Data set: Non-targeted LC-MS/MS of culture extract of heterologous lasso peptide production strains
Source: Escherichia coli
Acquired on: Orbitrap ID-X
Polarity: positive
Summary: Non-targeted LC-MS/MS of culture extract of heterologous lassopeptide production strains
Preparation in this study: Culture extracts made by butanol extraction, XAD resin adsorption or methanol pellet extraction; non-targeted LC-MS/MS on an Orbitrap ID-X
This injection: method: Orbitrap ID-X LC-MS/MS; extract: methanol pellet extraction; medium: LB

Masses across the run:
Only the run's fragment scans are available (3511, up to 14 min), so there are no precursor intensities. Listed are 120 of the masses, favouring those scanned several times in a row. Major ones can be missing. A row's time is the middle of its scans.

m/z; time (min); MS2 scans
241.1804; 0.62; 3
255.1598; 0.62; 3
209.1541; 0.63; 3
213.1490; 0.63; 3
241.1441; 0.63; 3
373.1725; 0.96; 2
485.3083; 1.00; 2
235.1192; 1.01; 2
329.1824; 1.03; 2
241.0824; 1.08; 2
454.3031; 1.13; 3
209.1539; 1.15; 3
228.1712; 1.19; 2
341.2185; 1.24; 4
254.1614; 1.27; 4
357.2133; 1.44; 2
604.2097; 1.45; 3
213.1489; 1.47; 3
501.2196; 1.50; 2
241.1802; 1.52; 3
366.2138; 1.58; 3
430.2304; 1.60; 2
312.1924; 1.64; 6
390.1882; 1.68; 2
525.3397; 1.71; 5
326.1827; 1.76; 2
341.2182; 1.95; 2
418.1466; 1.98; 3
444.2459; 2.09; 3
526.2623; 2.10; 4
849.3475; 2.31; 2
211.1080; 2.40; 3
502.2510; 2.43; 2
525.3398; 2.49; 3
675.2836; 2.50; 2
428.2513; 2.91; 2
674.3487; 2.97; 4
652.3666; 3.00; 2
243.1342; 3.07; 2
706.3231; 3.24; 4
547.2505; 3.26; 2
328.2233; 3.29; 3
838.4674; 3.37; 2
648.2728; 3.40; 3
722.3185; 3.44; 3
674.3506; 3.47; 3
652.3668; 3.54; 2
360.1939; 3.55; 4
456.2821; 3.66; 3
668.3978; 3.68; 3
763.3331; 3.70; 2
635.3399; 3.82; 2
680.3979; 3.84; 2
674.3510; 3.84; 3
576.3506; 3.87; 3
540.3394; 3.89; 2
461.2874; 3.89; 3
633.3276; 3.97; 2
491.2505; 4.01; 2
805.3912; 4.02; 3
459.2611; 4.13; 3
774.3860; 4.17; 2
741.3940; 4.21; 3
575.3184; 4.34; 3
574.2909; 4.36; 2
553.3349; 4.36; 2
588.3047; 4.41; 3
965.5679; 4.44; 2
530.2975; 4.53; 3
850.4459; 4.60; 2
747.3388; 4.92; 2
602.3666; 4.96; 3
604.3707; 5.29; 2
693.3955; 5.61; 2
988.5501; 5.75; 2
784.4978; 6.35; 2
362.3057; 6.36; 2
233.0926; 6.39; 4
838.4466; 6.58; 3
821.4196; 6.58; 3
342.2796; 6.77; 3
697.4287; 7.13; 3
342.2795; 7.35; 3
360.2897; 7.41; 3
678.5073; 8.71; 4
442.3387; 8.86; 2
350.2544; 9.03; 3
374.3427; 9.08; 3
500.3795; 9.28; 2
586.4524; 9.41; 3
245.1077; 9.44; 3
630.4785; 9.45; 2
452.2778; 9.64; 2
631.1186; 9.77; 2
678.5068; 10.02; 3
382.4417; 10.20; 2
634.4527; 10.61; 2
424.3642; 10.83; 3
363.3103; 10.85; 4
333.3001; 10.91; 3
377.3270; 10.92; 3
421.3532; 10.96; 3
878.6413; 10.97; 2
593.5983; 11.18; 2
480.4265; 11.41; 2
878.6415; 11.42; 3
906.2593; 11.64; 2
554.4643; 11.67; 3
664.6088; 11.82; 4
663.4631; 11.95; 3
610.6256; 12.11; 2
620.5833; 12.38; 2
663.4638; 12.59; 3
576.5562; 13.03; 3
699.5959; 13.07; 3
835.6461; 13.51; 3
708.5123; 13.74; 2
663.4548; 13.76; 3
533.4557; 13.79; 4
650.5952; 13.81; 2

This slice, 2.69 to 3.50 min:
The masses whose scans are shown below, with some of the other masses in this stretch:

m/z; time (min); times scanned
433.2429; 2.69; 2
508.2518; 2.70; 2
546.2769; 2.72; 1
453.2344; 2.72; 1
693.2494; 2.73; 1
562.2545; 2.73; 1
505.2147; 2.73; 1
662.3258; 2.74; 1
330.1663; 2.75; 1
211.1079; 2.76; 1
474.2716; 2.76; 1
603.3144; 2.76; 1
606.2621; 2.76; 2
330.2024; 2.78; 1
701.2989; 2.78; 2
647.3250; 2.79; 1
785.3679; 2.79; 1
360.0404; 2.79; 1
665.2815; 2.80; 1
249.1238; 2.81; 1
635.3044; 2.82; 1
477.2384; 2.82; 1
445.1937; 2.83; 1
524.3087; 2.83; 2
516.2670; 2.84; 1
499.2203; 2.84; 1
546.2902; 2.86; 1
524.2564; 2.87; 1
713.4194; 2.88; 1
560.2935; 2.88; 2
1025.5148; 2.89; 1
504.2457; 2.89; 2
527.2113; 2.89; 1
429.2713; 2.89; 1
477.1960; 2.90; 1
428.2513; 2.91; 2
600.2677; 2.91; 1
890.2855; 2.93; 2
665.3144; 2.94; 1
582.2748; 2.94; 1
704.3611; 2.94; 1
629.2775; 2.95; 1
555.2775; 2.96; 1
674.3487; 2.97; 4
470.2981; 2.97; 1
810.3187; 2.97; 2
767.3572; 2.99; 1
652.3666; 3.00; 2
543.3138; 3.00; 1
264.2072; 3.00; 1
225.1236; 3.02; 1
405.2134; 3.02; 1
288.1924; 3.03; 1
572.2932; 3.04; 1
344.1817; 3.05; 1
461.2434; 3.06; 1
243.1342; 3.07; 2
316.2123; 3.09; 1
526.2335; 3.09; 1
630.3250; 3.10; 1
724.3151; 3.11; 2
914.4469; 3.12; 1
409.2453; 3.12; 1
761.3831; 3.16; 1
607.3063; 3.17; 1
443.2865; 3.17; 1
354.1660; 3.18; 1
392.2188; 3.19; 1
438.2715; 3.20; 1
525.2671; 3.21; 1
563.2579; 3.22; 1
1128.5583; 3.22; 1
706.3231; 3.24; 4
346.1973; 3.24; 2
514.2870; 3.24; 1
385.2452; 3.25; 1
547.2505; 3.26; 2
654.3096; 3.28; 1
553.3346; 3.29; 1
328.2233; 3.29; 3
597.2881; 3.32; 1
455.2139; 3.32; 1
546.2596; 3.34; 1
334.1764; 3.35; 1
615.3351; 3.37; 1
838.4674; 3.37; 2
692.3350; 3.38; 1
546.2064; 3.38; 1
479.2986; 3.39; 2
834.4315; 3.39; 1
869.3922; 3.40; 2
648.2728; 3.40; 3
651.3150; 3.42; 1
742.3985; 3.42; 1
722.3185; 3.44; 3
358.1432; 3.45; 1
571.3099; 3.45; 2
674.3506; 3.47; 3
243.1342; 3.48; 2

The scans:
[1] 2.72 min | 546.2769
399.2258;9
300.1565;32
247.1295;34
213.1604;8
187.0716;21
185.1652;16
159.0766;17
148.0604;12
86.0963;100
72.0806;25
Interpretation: C23H40N5O10+; most likely C23H39N5O10 as [M+H]+. No structure assigned. Class: Carboxylic acids and derivatives.
Peak formulas, by exact mass:
- 247.1295: C10H19N2O5+
- 213.1604: C11H21N2O2+
- 187.0716: C7H11N2O4+
- 185.1652: C10H21N2O+
- 159.0766: C6H11N2O3+
- 148.0604: C5H10NO4+
- 86.0963: C5H12N+
- 72.0806: C4H10N+
Chance of each structure for C23H39N5O10 [M+H]+:
- 0.13 CCC(C)C(NC(=O)C(CCC(=O)O)NC(=O)CN)C(=O)NC(C(=O)NC(CCC(=O)O)C(=O)O)C(C)C (in silico)
- 0.87 other

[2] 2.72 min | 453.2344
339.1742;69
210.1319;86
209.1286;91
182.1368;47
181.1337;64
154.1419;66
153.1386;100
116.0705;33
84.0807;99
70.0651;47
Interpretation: C21H33N4O7+; most likely C21H32N4O7 as [M+H]+. No structure assigned. Class: Polypeptides.
Peak formulas, by exact mass:
- 209.1286: C11H17N2O2+
- 181.1337: C10H17N2O+
- 153.1386: C9H17N2+
- 116.0705: C5H10NO2+
- 84.0807: C5H10N+
- 70.0651: C4H8N+

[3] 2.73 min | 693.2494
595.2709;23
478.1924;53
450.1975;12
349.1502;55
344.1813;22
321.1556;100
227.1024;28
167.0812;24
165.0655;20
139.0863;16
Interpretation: Tentative composition C26H42N6O14P+.
Peak formulas, by exact mass:
- 595.2709: C26H39N6O10+ (H3PO4 lost)
- 344.1813: C15H26N3O6+
Chance of each structure for C26H41N6O14P [M+H]+:
- 0.13 CC(NC(=O)C1CCC(=O)N1)C(=O)NC(COP(=O)(O)O)C(=O)N1CCCC1C(=O)NC(CCC(=O)O)C(=O)NC(C(=O)O)C(C)C (in silico)
- 0.87 other

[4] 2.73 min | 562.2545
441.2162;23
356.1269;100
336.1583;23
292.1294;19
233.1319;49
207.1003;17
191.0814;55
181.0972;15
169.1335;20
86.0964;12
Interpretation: C23H40N5O9S+; most likely C23H39N5O9S as [M+H]+. No structure assigned. Class: Polypeptides.
Peak formulas, by exact mass:
- 356.1269: C15H22N3O5S+
- 292.1294: C14H18N3O4+
- 207.1003: C10H13N3O2+•
- 191.0814: C10H11N2O2+
- 181.0972: C9H13N2O2+
- 169.1335: C9H17N2O+
- 86.0964: C5H12N+

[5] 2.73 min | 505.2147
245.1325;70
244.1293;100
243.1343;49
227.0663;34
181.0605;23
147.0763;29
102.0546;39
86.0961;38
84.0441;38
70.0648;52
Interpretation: Tentative composition C20H33N4O11+.
Peak formulas, by exact mass:
- 244.1293: C10H18N3O4+
- 243.1343: C11H19N2O4+
- 227.0663: C9H11N2O5+
- 181.0605: C8H9N2O3+
- 147.0763: C5H11N2O3+
- 102.0546: C4H8NO2+
- 86.0961: C5H12N+
- 84.0441: C4H6NO+
- 70.0648: C4H8N+

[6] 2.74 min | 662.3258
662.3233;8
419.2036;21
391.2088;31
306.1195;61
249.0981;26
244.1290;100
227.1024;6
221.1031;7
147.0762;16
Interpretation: C29H44N9O9+; most likely C29H43N9O9 as [M+H]+. No structure assigned. Class: Polypeptides.
Peak formulas, by exact mass:
- 662.3233: precursor
- 249.0981: C11H13N4O3+
- 244.1290: C10H18N3O4+
- 227.1024: C10H15N2O4+
- 221.1031: C10H13N4O2+
- 147.0762: C5H11N2O3+
Chance of each structure for C29H43N9O9 [M+H]+:
- 0.12 CC(C)CC(NC(=O)CNC(=O)C(Cc1cnc[nH]1)NC(=O)C1CCC(=O)N1)C(=O)N1CCCC1C(=O)NC(CCC(N)=O)C(=O)O (in silico)
- 0.09 CCC(C)C(NC(=O)CNC(=O)C(Cc1cnc[nH]1)NC(=O)C1CCC(=O)N1)C(=O)N1CCCC1C(=O)NC(CCC(N)=O)C(=O)O (in silico)
- 0.79 other

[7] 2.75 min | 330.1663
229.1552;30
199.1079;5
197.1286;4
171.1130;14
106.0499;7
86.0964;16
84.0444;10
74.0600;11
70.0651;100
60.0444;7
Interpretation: Ion formula C14H24N3O6+; adduct and structure open.
Peak formulas, by exact mass:
- 229.1552: C11H21N2O3+
- 199.1079: C9H15N2O3+
- 197.1286: C10H17N2O2+
- 171.1130: C8H15N2O2+
- 106.0499: C3H8NO3+
- 86.0964: C5H12N+
- 84.0444: C4H6NO+
- 74.0600: C3H8NO+
- 70.0651: C4H8N+
- 60.0444: C2H6NO+

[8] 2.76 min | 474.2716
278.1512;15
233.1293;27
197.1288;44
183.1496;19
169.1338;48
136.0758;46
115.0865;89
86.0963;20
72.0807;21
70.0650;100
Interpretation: C24H36N5O5+; most likely C24H35N5O5 as [M+H]+. No structure assigned.
Peak formulas, by exact mass:
- 278.1512: C16H22O4+•
- 233.1293: C13H17N2O2+
- 197.1288: C10H17N2O2+
- 183.1496: C10H19N2O+
- 169.1338: C9H17N2O+
- 136.0758: C8H10NO+
- 115.0865: C5H11N2O+
- 86.0963: C5H12N+
- 72.0807: C4H10N+
- 70.0650: C4H8N+
Chance of each structure for C24H35N5O5 [M+H]+:
- 0.06 CC(C)C(N)C(=O)N1CCCC1C(=O)NC(Cc1ccc(O)cc1)C(=O)N1CCCC1C(N)=O (in silico)
- 0.04 CC(C)C(NC(=O)C1CCCN1C(=O)C(N)Cc1ccc(O)cc1)C(=O)N1CCCC1C(N)=O
- 0.90 other

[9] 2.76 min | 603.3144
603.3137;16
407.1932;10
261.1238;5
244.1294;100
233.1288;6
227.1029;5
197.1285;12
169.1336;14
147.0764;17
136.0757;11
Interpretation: [M+H]+ of C29H42N6O8; probably CC(C)C(N)C(=O)N1CCCC1C(=O)NC(Cc1ccc(O)cc1)C(=O)N1CCCC1C(=O)NC(CCC(N)=O)C(=O)O or a near isomer. Class: Polypeptides.
Peak formulas, by exact mass:
- 603.3137: precursor
- 407.1932: C19H27N4O6+
- 261.1238: C14H17N2O3+
- 244.1294: C10H18N3O4+
- 233.1288: C13H17N2O2+
- 197.1285: C10H17N2O2+
- 169.1336: C9H17N2O+
- 147.0764: C5H11N2O3+
- 136.0757: C8H10NO+

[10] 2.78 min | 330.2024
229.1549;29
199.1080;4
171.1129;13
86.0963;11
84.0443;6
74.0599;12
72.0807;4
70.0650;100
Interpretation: C15H28N3O5+; most likely C15H27N3O5 as [M+H]+. No structure assigned.
Peak formulas, by exact mass:
- 229.1549: C11H21N2O3+
- 199.1080: C9H15N2O3+
- 171.1129: C8H15N2O2+
- 86.0963: C5H12N+
- 84.0443: C4H6NO+
- 74.0599: C3H8NO+
- 72.0807: C4H10N+
- 70.0650: C4H8N+
Chance of each structure for C15H27N3O5 [M+H]+:
- 0.50 Thr-Pro-Ile, CCC(C)C(NC(=O)C1CCCN1C(=O)C(N)C(C)O)C(=O)O
- 0.09 Thr-Pro-Leu, CC(C)CC(NC(=O)C1CCCN1C(=O)C(N)C(C)O)C(=O)O
- 0.41 other

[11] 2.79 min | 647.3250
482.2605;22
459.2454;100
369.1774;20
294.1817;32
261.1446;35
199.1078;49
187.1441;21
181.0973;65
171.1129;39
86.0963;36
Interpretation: C27H47N6O12+; most likely C27H46N6O12 as [M+H]+. No structure assigned. Class: Polypeptides.
Peak formulas, by exact mass:
- 459.2454: C20H35N4O8+
- 369.1774: C16H25N4O6+
- 294.1817: C15H24N3O3+
- 199.1078: C9H15N2O3+
- 187.1441: C9H19N2O2+
- 181.0973: C9H13N2O2+
- 171.1129: C8H15N2O2+
- 86.0963: C5H12N+

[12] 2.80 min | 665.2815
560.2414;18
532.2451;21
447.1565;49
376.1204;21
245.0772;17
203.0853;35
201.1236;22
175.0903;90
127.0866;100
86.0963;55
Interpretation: C26H45N6O12S+; most likely C26H44N6O12S as [M+H]+. No structure assigned. Class: Polypeptides.
Peak formulas, by exact mass:
- 447.1565: C19H29NO9S+•
- 376.1204: C10H22N3O12+
- 201.1236: C9H17N2O3+
- 175.0903: C7H15N2OS+
- 127.0866: C6H11N2O+
- 86.0963: C5H12N+

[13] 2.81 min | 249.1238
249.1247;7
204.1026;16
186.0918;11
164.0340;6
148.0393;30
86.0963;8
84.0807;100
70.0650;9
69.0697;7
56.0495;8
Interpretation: C13H17N2O3+; most likely C13H16N2O3 as [M+H]+. No structure assigned.
Peak formulas, by exact mass:
- 249.1247: precursor
- 204.1026: C12H14NO2+ (CH3NO lost)
- 186.0918: C12H12NO+ (CH5NO2 lost)
- 164.0340: C8H6NO3+ (C5H11N lost)
- 148.0393: C8H6NO2+
- 86.0963: C5H12N+
- 84.0807: C5H10N+
- 70.0650: C4H8N+
- 69.0697: C5H9+
- 56.0495: C3H6N+

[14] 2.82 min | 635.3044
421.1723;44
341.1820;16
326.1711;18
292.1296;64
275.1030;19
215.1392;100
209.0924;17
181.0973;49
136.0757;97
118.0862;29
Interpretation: C29H43N6O10+; most likely C29H42N6O10 as [M+H]+. No structure assigned. Class: Carboxylic acids and derivatives.
Peak formulas, by exact mass:
- 421.1723: C19H25N4O7+
- 341.1820: C15H25N4O5+
- 326.1711: C15H24N3O5+
- 292.1296: C14H18N3O4+
- 215.1392: C10H19N2O3+
- 209.0924: C10H13N2O3+
- 181.0973: C9H13N2O2+
- 136.0757: C8H10NO+
- 118.0862: C5H12NO2+
Chance of each structure for C29H42N6O10 [M+H]+:
- 0.23 CC(C)C(NC(=O)C1CCCN1C(=O)C(CCC(=O)O)NC(=O)C(CCC(N)=O)NC(=O)C(N)Cc1ccc(O)cc1)C(=O)O (in silico)
- 0.77 other

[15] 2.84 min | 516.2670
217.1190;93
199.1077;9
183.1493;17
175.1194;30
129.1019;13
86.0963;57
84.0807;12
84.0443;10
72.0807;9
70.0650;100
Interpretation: C22H38N5O9+; most likely C22H37N5O9 as [M+H]+. No structure assigned.
Peak formulas, by exact mass:
- 217.1190: C9H17N2O4+
- 199.1077: C9H15N2O3+
- 183.1493: C10H19N2O+
- 175.1194: C6H15N4O2+
- 129.1019: C6H13N2O+
- 86.0963: C5H12N+
- 84.0807: C5H10N+
- 84.0443: C4H6NO+
- 72.0807: C4H10N+
- 70.0650: C4H8N+

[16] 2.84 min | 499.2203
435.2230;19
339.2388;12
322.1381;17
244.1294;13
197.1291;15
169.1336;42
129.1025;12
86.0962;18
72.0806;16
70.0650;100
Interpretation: C20H36N4NaO7S+; most likely C20H36N4O7S as [M+Na]+. No structure assigned. Class: Polypeptides. This ion alone may not settle the call.
Peak formulas, by exact mass:
- 322.1381: C13H21N3NaO5+
- 244.1294: C10H18N3O4+
- 169.1336: C9H17N2O+
- 129.1025: C6H13N2O+
- 86.0962: C5H12N+
- 72.0806: C4H10N+
- 70.0650: C4H8N+

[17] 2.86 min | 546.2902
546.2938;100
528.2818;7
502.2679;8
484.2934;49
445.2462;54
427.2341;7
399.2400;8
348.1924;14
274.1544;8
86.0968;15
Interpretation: By mass alone: 86.0968 C5H12N+. Commonly read as 86.0968 (leucine or isoleucine immonium), though other structures fit. Formula: undetermined. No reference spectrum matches.

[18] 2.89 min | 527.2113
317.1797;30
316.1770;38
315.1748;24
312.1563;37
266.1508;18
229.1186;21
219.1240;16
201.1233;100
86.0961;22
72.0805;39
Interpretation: Tentative composition C24H32N4NaO8+. This ion alone may not settle the call.
Peak formulas, by exact mass:
- 316.1770: C19H23N3Na+
- 229.1186: C10H17N2O4+
- 219.1240: C11H15N4O+
- 201.1233: C9H17N2O3+
- 86.0961: C5H12N+
- 72.0805: C4H10N+

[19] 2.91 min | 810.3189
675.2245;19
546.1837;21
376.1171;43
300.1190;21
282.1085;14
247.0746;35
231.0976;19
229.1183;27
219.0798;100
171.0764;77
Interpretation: Tentative composition C31H52N7O16S+.
Peak formulas, by exact mass:
- 231.0976: C9H15N2O5+
- 229.1183: C10H17N2O4+
- 171.0764: C7H11N2O3+
Chance of each structure for C31H51N7O16S [M+H]+:
- 0.12 CSCCC(NC(=O)C(N)CC(=O)O)C(=O)NC(CCC(=O)O)C(=O)NC(CO)C(=O)NC(C(=O)NC(CCC(=O)O)C(=O)NC(C(=O)O)C(C)C)C(C)O (in silico)
- 0.88 other

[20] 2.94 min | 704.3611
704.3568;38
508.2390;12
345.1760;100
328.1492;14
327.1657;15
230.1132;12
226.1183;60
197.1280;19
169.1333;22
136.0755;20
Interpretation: By mass alone: 169.1333 C9H17N2O+, 136.0755 C8H10NO+. Commonly read as 136.0755 (tyrosine immonium), though other structures fit. Ranked ion formulas (unconfirmed): C32H54N3O14+ 0.30. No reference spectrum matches.

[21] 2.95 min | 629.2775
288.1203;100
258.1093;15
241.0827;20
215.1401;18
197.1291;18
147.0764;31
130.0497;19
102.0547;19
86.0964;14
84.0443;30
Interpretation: By mass alone: 147.0764 C5H11N2O3+, 130.0497 C5H8NO3+, 102.0547 C4H8NO2+, 86.0964 C5H12N+, 84.0443 C4H6NO+. Commonly read as 84.0443 (glutamate or glutamine fragment), though other structures fit. Formula: undetermined. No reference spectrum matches.

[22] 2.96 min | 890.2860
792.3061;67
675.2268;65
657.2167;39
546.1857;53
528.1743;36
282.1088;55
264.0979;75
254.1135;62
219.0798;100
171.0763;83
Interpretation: Precursor loses H3PO4 to 792.3061. By mass alone: 171.0763 C7H11N2O3+. Formula: undetermined. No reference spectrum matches.

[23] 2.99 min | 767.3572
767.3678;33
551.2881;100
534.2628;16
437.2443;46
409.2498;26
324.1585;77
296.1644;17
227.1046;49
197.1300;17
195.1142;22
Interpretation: Formula: undetermined. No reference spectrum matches.

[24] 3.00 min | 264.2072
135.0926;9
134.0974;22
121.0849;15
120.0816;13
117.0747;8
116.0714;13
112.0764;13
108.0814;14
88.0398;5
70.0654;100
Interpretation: By mass alone: 108.0814 C7H10N+, 70.0654 C4H8N+. Commonly read as 70.0654 (proline immonium), though other structures fit. Ranked ion formulas (unconfirmed): C15H26N3O+ 0.10. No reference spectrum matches.

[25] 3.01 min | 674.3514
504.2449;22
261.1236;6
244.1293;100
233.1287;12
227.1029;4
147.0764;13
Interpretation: [M+H]+ of C32H47N7O9; a weak lead is CC(N)C(=O)NC(C(=O)N1CCCC1C(=O)NC(Cc1ccc(O)cc1)C(=O)N1CCCC1C(=O)NC(CCC(N)=O)C(=O)O)C(C)C or something close to it.
Peak formulas, by exact mass:
- 504.2449: C24H34N5O7+
- 261.1236: C14H17N2O3+
- 244.1293: C10H18N3O4+
- 233.1287: C13H17N2O2+
- 147.0764: C5H11N2O3+

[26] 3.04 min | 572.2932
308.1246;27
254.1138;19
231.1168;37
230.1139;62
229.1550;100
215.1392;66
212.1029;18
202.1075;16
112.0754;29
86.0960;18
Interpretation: By mass alone: 112.0754 C6H10NO+, 86.0960 C5H12N+. Commonly read as 86.0960 (leucine or isoleucine immonium), though other structures fit. Formula: undetermined. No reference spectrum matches.

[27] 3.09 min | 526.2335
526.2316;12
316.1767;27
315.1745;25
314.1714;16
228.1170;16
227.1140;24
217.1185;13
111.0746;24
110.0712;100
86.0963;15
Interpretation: Tentative composition C22H33N6O9+. What was isolated is the M+1 isotope of that ion.

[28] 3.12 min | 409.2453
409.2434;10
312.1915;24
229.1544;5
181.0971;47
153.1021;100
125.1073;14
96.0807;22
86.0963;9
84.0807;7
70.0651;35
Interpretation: C20H33N4O5+; most likely C20H32N4O5 as [M+H]+. No structure assigned.
Peak formulas, by exact mass:
- 409.2434: precursor
- 312.1915: C15H26N3O4+ (C5H7NO lost)
- 229.1544: C11H21N2O3+
- 181.0971: C9H13N2O2+
- 153.1021: C8H13N2O+
- 125.1073: C7H13N2+
- 96.0807: C6H10N+
- 86.0963: C5H12N+
- 84.0807: C5H10N+
- 70.0651: C4H8N+
Chance of each structure for C20H32N4O5 [M+H]+:
- 0.14 CC=C(N)C(=O)N1CCCC1C(=O)N1CCCC1C(=O)NC(CC(C)C)C(=O)O (in silico)
- 0.86 other

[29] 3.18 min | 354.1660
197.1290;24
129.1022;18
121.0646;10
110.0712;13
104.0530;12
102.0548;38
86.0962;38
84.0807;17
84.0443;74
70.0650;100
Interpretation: Tentative composition C16H24N3O6+. This ion alone may not settle the call.
Peak formulas, by exact mass:
- 197.1290: C10H17N2O2+
- 129.1022: C6H13N2O+
- 121.0646: C8H9O+
- 110.0712: C5H8N3+
- 102.0548: C4H8NO2+
- 86.0962: C5H12N+
- 84.0807: C5H10N+
- 84.0443: C4H6NO+
- 70.0650: C4H8N+

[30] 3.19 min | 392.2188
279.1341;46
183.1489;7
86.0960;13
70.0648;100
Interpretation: [M+H]+ of C20H29N3O5; a weak lead is Ile-Pro-Tyr, CCC(C)C(N)C(=O)N1CCCC1C(=O)NC(Cc1ccc(O)cc1)C(=O)O or something close to it. Class: Carboxylic acids and derivatives.
Peak formulas, by exact mass:
- 279.1341: C14H19N2O4+
- 183.1489: C10H19N2O+
- 86.0960: C5H12N+
- 70.0648: C4H8N+
Chance of each structure for C20H29N3O5 [M+H]+:
- 0.29 Ile-Pro-Tyr, CCC(C)C(N)C(=O)N1CCCC1C(=O)NC(Cc1ccc(O)cc1)C(=O)O
- 0.15 Leu-Pro-Tyr, CC(C)CC(N)C(=O)N1CCCC1C(=O)NC(Cc1ccc(O)cc1)C(=O)O
- 0.56 other

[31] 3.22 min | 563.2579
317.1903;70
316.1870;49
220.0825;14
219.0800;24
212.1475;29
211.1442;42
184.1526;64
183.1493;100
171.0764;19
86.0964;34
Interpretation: C23H40N5O9S+; most likely C23H39N5O9S as [M+H]+. No structure assigned. Class: Polypeptides. What was isolated is the M+1 isotope of that ion.

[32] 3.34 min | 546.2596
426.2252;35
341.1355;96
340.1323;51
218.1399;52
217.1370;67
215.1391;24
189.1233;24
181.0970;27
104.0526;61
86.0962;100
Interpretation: C23H40N5O8S+; most likely C23H39N5O8S as [M+H]+. No structure assigned. Class: Polypeptides. A better scan would help confirm this.
Peak formulas, by exact mass:
- 426.2252: C17H36N3O7S+
- 341.1355: C15H21N2O7+
- 340.1323: C15H22N3O4S+
- 218.1399: C11H16N5+
- 217.1370: C10H21N2OS+
- 215.1391: C10H19N2O3+
- 189.1233: C8H17N2O3+
- 181.0970: C9H13N2O2+
- 104.0526: C4H10NS+
- 86.0962: C5H12N+
Chance of each structure for C23H39N5O8S [M+H]+:
- 0.09 CSCCC(NC(=O)C1CCCN1C(=O)C(N)CCC(=O)O)C(=O)NC(CC(C)C)C(=O)NCC(=O)O (in silico)
- 0.03 CCC(C)C(NC(=O)C(CCSC)NC(=O)C1CCCN1C(=O)C(N)CCC(=O)O)C(=O)NCC(=O)O (in silico)
- 0.88 other

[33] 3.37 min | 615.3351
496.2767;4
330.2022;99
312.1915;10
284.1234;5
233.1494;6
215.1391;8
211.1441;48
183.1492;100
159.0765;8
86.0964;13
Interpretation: C27H47N6O10+; most likely C27H46N6O10 as [M+H]+. No structure assigned.
Peak formulas, by exact mass:
- 496.2767: C23H38N5O7+
- 330.2022: C15H28N3O5+
- 312.1915: C15H26N3O4+
- 284.1234: C12H18N3O5+
- 233.1494: C10H21N2O4+
- 215.1391: C10H19N2O3+
- 211.1441: C11H19N2O2+
- 183.1492: C10H19N2O+
- 159.0765: C6H11N2O3+
- 86.0964: C5H12N+

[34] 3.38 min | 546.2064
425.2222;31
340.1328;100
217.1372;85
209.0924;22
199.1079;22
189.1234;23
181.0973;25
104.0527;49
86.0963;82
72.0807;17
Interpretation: By mass alone: 86.0963 C5H12N+, 72.0807 C4H10N+. Commonly read as 86.0963 (leucine or isoleucine immonium), though other structures fit. Ranked ion formulas (unconfirmed): C30H32N3O5S+ 0.24. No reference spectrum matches.

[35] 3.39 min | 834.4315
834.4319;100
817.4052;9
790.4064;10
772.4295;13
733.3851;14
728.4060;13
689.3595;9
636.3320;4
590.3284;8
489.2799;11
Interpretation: Tentative composition C36H61N9NaO12+. This ion alone may not settle the call.
Peak formulas, by exact mass:
- 834.4319: precursor
- 817.4052: C36H58N8NaO12+ (NH3 lost)

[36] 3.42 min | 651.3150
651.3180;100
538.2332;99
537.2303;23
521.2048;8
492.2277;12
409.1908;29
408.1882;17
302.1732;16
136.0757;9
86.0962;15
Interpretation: By mass alone: 136.0757 C8H10NO+, 86.0962 C5H12N+. Commonly read as 86.0962 (leucine or isoleucine immonium), though other structures fit. Formula: undetermined. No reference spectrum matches.

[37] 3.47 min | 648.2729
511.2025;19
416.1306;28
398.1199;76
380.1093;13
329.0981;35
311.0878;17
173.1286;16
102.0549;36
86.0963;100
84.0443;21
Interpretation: C26H42N5O14+; most likely C26H41N5O14 as [M+H]+. No structure assigned.
Peak formulas, by exact mass:
- 416.1306: C16H22N3O10+
- 398.1199: C16H20N3O9+
- 380.1093: C16H18N3O8+
- 329.0981: C13H17N2O8+
- 311.0878: C13H15N2O7+
- 173.1286: C8H17N2O2+
- 102.0549: C4H8NO2+
- 86.0963: C5H12N+
- 84.0443: C4H6NO+

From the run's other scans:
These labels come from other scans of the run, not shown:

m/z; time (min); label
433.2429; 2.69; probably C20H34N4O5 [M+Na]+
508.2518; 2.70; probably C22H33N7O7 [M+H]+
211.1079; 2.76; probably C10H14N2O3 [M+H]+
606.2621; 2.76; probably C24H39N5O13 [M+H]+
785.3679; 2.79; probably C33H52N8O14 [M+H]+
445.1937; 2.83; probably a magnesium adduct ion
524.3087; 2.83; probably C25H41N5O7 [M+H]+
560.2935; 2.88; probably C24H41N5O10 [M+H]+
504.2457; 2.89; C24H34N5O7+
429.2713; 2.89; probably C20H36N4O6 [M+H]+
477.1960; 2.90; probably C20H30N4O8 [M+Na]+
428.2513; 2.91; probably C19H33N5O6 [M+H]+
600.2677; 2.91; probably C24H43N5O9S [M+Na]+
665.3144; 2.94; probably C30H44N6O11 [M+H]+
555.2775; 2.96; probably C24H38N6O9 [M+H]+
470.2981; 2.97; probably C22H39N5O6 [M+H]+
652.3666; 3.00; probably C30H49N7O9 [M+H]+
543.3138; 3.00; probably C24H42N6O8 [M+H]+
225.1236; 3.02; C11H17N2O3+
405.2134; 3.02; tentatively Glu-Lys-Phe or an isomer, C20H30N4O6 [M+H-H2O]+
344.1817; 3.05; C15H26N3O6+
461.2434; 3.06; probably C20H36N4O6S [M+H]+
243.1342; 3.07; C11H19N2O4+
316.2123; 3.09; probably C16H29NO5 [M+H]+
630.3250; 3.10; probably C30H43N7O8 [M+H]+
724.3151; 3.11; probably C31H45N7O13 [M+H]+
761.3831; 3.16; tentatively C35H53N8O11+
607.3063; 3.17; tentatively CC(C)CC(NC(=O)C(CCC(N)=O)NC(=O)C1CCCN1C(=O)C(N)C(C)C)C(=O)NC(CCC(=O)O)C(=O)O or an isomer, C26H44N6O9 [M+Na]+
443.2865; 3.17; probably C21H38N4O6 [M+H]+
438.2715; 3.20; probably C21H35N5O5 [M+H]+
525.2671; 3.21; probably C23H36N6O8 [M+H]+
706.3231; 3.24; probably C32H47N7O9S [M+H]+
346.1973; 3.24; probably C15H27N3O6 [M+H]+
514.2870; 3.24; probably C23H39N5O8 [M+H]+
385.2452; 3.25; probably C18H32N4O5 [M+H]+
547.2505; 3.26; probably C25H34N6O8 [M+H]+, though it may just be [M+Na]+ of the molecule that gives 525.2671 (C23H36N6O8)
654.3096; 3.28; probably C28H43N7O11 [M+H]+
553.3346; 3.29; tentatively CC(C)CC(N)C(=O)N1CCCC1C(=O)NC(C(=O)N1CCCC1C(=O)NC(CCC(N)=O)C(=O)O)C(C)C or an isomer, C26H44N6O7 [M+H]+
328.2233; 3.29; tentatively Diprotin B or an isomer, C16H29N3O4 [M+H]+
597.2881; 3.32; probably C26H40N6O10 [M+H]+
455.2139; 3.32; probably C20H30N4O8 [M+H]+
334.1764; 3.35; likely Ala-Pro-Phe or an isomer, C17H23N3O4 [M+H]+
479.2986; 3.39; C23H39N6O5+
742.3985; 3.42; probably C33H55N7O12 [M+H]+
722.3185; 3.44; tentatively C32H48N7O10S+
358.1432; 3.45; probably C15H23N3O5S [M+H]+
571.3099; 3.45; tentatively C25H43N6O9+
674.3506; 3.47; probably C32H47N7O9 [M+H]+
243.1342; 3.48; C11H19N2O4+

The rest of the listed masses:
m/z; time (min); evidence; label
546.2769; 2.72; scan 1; probably C23H39N5O10 [M+H]+
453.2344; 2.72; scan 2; probably C21H32N4O7 [M+H]+
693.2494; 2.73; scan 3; tentatively C26H42N6O14P+
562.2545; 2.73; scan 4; probably C23H39N5O9S [M+H]+
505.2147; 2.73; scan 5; tentatively C20H33N4O11+
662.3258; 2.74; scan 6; probably C29H43N9O9 [M+H]+
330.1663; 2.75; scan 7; C14H24N3O6+
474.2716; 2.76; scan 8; probably C24H35N5O5 [M+H]+
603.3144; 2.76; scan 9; likely CC(C)C(N)C(=O)N1CCCC1C(=O)NC(Cc1ccc(O)cc1)C(=O)N1CCCC1C(=O)NC(CCC(N)=O)C(=O)O or an isomer, C29H42N6O8 [M+H]+
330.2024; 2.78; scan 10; probably C15H27N3O5 [M+H]+
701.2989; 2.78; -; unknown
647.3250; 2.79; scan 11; probably C27H46N6O12 [M+H]+
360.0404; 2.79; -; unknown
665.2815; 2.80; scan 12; probably C26H44N6O12S [M+H]+
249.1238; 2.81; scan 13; probably C13H16N2O3 [M+H]+
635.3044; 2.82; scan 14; probably C29H42N6O10 [M+H]+
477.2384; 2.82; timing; probably [M+H]+ of the molecule that gives 499.2203 (C20H36N4O7S)
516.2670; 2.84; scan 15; probably C22H37N5O9 [M+H]+
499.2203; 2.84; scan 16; probably C20H36N4O7S [M+Na]+
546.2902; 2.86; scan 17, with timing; probably [M+Na]+ of the molecule that gives 524.3087 (C25H41N5O7)
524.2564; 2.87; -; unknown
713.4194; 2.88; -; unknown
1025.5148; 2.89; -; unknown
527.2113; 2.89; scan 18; tentatively C24H32N4NaO8+
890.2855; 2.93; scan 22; unknown
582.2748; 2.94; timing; probably [M+Na]+ of the molecule that gives 560.2935 (C24H41N5O10)
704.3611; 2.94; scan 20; unknown
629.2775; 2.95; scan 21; unknown
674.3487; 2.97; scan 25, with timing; tentatively CC(N)C(=O)NC(C(=O)N1CCCC1C(=O)NC(Cc1ccc(O)cc1)C(=O)N1CCCC1C(=O)NC(CCC(N)=O)C(=O)O)C(C)C or an isomer, C32H47N7O9 [M+H]+, though it may just be [M+Na]+ of the molecule that gives 652.3666 (C30H49N7O9)
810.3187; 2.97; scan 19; tentatively C31H52N7O16S+
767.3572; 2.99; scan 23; unknown
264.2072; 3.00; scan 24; unknown
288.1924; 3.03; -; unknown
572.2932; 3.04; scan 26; unknown
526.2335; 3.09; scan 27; perhaps an isotope peak of C22H33N6O9+
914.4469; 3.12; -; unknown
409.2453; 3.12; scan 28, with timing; probably [M+NH4]+ of the molecule that gives 392.2188 (tentatively Ile-Pro-Tyr or an isomer)
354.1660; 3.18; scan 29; tentatively C16H24N3O6+
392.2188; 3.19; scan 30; tentatively Ile-Pro-Tyr or an isomer, C20H29N3O5 [M+H]+
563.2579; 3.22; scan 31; perhaps an isotope peak of C23H40N5O9S+
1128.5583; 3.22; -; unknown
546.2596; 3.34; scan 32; probably C23H39N5O8S [M+H]+
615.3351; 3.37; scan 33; probably C27H46N6O10 [M+H]+
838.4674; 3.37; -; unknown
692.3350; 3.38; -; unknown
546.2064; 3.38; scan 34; unknown
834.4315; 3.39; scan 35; tentatively C36H61N9NaO12+
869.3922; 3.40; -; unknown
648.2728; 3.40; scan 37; probably C26H41N5O14 [M+H]+
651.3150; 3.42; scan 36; unknown

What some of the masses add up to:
- At 2.83 min, 2 masses probably come from one molecule, C25H41N5O7: 524.3087 [M+H]+ and 546.2902 [M+Na]+.
- At 2.84 min, 2 masses probably come from one molecule, C20H36N4O7S: 499.2203 [M+Na]+ and 477.2384 [M+H]+.
- At 2.88 min, 2 masses probably come from one molecule, C24H41N5O10: 560.2935 [M+H]+ and 582.2748 [M+Na]+.
- At 3.19 min, 2 masses probably come from one molecule, tentatively Ile-Pro-Tyr or an isomer (C20H29N3O5): 392.2188 [M+H]+ and 409.2453 [M+NH4]+.